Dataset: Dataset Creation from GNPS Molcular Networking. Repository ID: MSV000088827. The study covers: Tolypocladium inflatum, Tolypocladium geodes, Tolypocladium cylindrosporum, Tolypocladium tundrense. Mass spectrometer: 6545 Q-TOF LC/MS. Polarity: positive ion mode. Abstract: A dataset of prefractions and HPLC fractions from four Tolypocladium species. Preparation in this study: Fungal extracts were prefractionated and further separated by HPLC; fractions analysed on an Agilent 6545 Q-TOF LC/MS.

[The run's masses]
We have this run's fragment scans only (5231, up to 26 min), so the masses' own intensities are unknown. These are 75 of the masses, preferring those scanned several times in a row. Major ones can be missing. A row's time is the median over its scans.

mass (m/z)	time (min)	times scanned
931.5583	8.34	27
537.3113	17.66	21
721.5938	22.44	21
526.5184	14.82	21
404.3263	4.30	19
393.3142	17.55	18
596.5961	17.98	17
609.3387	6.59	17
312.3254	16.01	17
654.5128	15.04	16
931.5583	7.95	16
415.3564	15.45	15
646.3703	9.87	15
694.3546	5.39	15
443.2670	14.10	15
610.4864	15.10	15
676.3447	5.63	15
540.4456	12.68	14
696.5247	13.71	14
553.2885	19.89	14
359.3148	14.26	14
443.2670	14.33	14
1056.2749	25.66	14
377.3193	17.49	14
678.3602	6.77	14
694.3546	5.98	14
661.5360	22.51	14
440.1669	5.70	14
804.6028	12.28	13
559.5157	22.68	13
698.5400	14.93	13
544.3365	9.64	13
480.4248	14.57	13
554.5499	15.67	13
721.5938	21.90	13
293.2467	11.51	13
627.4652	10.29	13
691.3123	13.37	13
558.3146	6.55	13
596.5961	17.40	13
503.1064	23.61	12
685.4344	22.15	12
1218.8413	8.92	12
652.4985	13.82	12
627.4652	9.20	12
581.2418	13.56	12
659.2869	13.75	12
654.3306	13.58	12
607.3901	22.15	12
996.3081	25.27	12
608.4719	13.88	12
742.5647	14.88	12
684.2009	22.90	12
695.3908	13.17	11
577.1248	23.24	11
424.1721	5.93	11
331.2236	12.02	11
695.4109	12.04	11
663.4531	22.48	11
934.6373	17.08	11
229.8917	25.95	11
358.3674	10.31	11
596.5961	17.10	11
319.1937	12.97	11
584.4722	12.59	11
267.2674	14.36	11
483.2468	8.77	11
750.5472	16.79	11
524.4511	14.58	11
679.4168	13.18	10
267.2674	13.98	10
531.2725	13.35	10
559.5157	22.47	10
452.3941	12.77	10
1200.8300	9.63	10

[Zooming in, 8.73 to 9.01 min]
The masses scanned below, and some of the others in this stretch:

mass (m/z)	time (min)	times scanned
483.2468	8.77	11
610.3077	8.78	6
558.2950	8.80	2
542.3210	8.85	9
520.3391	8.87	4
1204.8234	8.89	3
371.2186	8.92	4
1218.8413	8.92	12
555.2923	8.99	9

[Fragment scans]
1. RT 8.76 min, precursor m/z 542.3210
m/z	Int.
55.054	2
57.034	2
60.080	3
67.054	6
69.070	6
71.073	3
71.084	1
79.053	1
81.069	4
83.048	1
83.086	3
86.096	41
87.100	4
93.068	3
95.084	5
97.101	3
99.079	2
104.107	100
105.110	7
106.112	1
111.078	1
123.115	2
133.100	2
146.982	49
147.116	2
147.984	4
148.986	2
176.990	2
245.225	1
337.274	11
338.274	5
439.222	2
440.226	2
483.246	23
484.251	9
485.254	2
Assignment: Composition C26H50NNaO7P+; not identified further. Class: Glycerophospholipids.
Peak assignments:
67.054 = C5H7+
69.070 = C5H9+
86.096 = C5H12N+
104.107 = C5H14NO+
146.982 = C2H5NaO4P+
337.274 = C21H37O3+
483.246 = C23H41NaO7P+

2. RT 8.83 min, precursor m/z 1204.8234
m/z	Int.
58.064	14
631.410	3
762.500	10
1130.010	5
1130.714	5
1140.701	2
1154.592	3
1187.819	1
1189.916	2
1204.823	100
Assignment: Ion formula probably C61H110N11O13+.
Ranked candidates for C61H109N11O13 [M+H]+:
Leucinostatin B, CCC(=O)CC(O)CC(C)CC(NC(=O)C1CC(C)CN1C(=O)C=CC(C)CC)C(=O)NC(C(=O)NC(C)(C)C(=O)NC(CC(C)C)C(=O)NC(CC(C)C)C(=O)NC(C)(C)C(=O)NC(C)(C)C(=O)NCCC(=O)NC(C)CNC)C(O)C(C)C 0.20
CC=CCC(C)C(O)C1C(=O)NC(CC)C(=O)N(C)CC(=O)N(C)C(CC(C)C)C(=O)NC(C(C)O)C(=O)N(C)C(CC(C)C)C(=O)NC(C)C(=O)NC(C)C(=O)N(C)C(CC(C)C)C(=O)N(C)C(CC(C)C)C(=O)N(C)C(C(C)C)C(=O)N1C 0.07
CCC1NC(=O)C(C(O)C(C)CC=CO)N(C)C(=O)C(C(C)C)N(C)C(=O)C(CC(C)C)N(C)C(=O)C(CC(C)C)N(C)C(=O)C(C)NC(=O)C(C)NC(=O)C(CC(C)C)N(C)C(=O)C(C(C)C)NC(=O)C(CC(C)C)N(C)C(=O)CN(C)C1=O 0.04
CC=CCC(C)C(O)C1C(=O)NC(CC)C(=O)N(C)CC(=O)N(C)C(CC(C)C)C(=O)NC(C(C)C)C(=O)N(C)C(CC(C)C)C(=O)NC(C)C(=O)NC(C)C(=O)N(C)C(CC(C)C)C(=O)N(C)C(CC(C)C)C(=O)N(C)C(C(C)O)C(=O)N1C 0.04
CC=CCC(C)C(O)C1C(=O)NC(CC)C(=O)N(C)C(OC)C(=O)N(C)C(CC(C)C)C(=O)NC(C(C)C)C(=O)N(C)C(CC(C)C)C(=O)NC(C)C(=O)NC(=O)N(C)C(CC(C)C)C(=O)N(C)C(CC(C)C)C(=O)N(C)C(C(C)C)C(=O)N1C 0.04
something else 0.61
Peak assignments:
58.064 = C3H8N+
1204.823 = C61H110N11O13+ (precursor)

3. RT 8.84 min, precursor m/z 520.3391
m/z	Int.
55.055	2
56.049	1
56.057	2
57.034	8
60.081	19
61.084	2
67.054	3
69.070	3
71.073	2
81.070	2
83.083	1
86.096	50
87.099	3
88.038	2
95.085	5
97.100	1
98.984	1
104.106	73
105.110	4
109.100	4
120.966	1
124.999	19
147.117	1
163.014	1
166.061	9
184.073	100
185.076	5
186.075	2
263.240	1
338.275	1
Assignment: [M+H]+ of LPC 18:2, C26H50NO7P (rule-based lipid annotation). Double-bond position and branching are not determined.
Peak assignments:
57.034 = C3H5O+
60.081 = C3H10N+
86.096 = C5H12N+
95.085 = C7H11+
104.106 = C5H14NO+
124.999 = C2H6O4P+
184.073 = C5H15NO4P+

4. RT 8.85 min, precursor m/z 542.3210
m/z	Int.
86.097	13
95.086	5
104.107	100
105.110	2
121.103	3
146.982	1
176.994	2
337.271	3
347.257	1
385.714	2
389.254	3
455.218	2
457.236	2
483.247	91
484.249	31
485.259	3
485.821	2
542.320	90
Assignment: Elutes with scan 3, and the two masses fit one molecule, C26H50NO7P, as [M+H]+ there and [M+Na]+ here. So this ion is probably C26H50NNaO7P+.
Peak assignments:
86.097 = C5H12N+
95.086 = C7H11+
104.107 = C5H14NO+
483.247 = C23H41NaO7P+
542.320 = C26H50NNaO7P+ (precursor)

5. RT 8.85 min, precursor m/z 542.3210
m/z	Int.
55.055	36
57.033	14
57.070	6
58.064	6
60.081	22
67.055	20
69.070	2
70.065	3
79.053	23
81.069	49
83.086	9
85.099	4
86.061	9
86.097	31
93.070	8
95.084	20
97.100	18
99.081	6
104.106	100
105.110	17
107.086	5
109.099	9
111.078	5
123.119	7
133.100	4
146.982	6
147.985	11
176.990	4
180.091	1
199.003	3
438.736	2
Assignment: Appears at about the same time as scan 3, and the two masses fit one molecule, C26H50NO7P, as [M+H]+ there and [M+Na]+ here. A weak lead: LPC 18:2, C26H50NO7P, [M+Na]+.
Peak assignments:
55.055 = C4H7+
57.033 = C3H5O+
57.070 = C4H9+
58.064 = C3H8N+
60.081 = C3H10N+
67.055 = C5H7+
81.069 = C6H9+
83.086 = C6H11+
86.061 = C4H8NO+
86.097 = C5H12N+
93.070 = C7H9+
99.081 = C6H11O+
104.106 = C5H14NO+
107.086 = C8H11+
111.078 = C5H12NaO+
133.100 = C10H13+
146.982 = C2H5NaO4P+

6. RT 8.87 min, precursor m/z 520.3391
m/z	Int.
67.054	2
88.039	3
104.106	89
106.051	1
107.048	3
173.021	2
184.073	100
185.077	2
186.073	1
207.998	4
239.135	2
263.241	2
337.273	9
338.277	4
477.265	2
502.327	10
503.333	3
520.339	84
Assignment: Lipid: LPC 18:2 (C26H50NO7P, [M+H]+).
Peak assignments:
104.106 = C5H14NO+
184.073 = C5H15NO4P+
337.273 = C21H37O3+
502.327 = C26H49NO6P+
520.339 = C26H51NO7P+ (precursor)

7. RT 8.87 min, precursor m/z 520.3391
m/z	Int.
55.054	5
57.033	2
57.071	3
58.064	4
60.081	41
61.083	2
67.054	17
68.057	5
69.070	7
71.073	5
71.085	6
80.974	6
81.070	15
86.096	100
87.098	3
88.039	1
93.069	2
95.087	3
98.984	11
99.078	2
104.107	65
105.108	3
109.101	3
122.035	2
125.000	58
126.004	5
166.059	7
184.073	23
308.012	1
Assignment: Composition C26H51NO7P+; not identified further.
Peak assignments:
55.054 = C4H7+
60.081 = C3H10N+
67.054 = C5H7+
69.070 = C5H9+
71.085 = C5H11+
80.974 = H2O3P+
81.070 = C6H9+
86.096 = C5H12N+
98.984 = H4O4P+
104.107 = C5H14NO+
125.000 = C2H6O4P+
184.073 = C5H15NO4P+

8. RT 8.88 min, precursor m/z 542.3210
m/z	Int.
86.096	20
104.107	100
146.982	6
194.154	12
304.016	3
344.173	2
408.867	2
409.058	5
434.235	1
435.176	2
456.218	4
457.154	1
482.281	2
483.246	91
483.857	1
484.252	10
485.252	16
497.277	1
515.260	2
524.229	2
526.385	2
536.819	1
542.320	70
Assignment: Elutes with scan 3, and together they fit one molecule, C26H50NO7P, as [M+H]+ there and [M+Na]+ here. So this ion is probably C26H50NNaO7P+.
Peak assignments:
86.096 = C5H12N+
104.107 = C5H14NO+
146.982 = C2H5NaO4P+
194.154 = C12H20NO+
483.246 = C23H41NaO7P+
542.320 = C26H50NNaO7P+ (precursor)

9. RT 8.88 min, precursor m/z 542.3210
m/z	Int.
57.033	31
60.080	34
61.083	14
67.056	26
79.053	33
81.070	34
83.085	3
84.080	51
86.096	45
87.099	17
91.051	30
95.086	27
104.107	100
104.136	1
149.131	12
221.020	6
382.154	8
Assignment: Comes out with scan 3, and together they fit one molecule, C26H50NO7P, as [M+H]+ there and [M+Na]+ here. That would make the ion C26H50NNaO7P+.
Peak assignments:
57.033 = C3H5O+
60.080 = C3H10N+
81.070 = C6H9+
84.080 = C5H10N+
86.096 = C5H12N+
95.086 = C7H11+
104.107 = C5H14NO+

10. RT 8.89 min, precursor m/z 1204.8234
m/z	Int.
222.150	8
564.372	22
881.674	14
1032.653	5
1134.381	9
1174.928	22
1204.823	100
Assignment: Ion formula probably C61H110N11O13+.

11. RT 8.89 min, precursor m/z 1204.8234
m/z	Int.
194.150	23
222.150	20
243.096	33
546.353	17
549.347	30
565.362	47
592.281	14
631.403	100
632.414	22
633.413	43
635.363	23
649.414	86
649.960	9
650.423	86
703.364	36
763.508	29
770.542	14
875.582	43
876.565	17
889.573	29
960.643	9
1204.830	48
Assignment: Composition C61H110N11O13+; not identified further. Some main peaks are unassigned, so the spectrum may be mixed.

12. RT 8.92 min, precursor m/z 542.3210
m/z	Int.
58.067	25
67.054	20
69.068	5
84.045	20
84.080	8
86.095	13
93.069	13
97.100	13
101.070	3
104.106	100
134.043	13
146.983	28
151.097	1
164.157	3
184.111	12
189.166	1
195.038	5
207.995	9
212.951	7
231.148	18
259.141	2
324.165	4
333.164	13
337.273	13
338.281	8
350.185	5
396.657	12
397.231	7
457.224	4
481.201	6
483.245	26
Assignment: Comes out with scan 3, and the two masses fit one molecule, C26H50NO7P, as [M+H]+ there and [M+Na]+ here. A weak lead: LPC 18:2, C26H50NO7P, [M+Na]+. Another ion of the same compound would help confirm this.
Peak assignments:
67.054 = C5H7+
84.045 = C4H6NO+
84.080 = C5H10N+
104.106 = C5H14NO+
146.983 = C2H5NaO4P+
184.111 = C13H14N+
195.038 = C4H13NaO5P+
350.185 = C17H30NNaO3P+
483.245 = C23H41NaO7P+

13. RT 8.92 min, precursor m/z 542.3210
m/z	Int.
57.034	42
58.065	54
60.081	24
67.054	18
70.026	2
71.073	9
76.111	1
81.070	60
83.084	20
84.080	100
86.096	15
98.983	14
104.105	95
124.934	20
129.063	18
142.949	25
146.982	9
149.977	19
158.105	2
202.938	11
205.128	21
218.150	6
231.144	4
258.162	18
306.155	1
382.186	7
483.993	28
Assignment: Comes out with scan 3, and the two masses fit one molecule, C26H50NO7P, as [M+H]+ there and [M+Na]+ here. A weak lead: LPC 18:2, C26H50NO7P, [M+Na]+. A better scan would help confirm this.
Peak assignments:
57.034 = C3H5O+
58.065 = C3H8N+
60.081 = C3H10N+
67.054 = C5H7+
81.070 = C6H9+
84.080 = C5H10N+
86.096 = C5H12N+
146.982 = C2H5NaO4P+

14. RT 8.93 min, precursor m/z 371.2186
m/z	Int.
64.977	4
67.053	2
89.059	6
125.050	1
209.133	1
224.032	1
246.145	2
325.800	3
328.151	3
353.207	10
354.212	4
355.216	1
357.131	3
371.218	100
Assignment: Ion formula probably C21H32NaO4+.

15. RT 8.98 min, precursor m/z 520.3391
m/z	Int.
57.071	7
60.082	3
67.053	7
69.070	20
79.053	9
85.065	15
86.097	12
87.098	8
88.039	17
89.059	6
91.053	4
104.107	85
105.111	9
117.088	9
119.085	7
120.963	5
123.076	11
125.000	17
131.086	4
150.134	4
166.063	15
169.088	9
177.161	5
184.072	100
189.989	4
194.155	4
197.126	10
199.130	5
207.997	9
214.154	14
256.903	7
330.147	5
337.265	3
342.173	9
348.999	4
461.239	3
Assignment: LPC 18:2, C26H50NO7P, [M+H]+; lysophosphatidylcholine by its class-specific fragments.
Peak assignments:
69.070 = C5H9+
85.065 = C5H9O+
86.097 = C5H12N+
88.039 = C3H6NO2+
91.053 = C7H7+
104.107 = C5H14NO+
119.085 = C9H11+
125.000 = C2H6O4P+
166.063 = C5H13NO3P+
189.989 = C5H5NO5P+

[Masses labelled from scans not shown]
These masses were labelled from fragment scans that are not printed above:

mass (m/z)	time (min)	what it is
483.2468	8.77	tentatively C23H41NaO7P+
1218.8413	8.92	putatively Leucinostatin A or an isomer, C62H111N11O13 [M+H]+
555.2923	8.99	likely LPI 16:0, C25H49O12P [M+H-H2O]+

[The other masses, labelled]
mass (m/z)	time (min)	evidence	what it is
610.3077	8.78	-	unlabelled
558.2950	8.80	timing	probably [M+K]+ of the molecule that gives 520.3391 (LPC 18:2)
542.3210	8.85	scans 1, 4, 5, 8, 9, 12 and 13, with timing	probably [M+Na]+ of the molecule that gives 520.3391 (LPC 18:2)
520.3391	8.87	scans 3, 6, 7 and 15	LPC 18:2, C26H50NO7P [M+H]+
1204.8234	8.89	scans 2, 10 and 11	tentatively C61H110N11O13+
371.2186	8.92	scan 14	tentatively C21H32NaO4+

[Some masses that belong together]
- At 8.87 min, 3 masses probably come from one molecule, LPC 18:2 (C26H50NO7P): 520.3391 [M+H]+, 542.3210 [M+Na]+ and 558.2950 [M+K]+.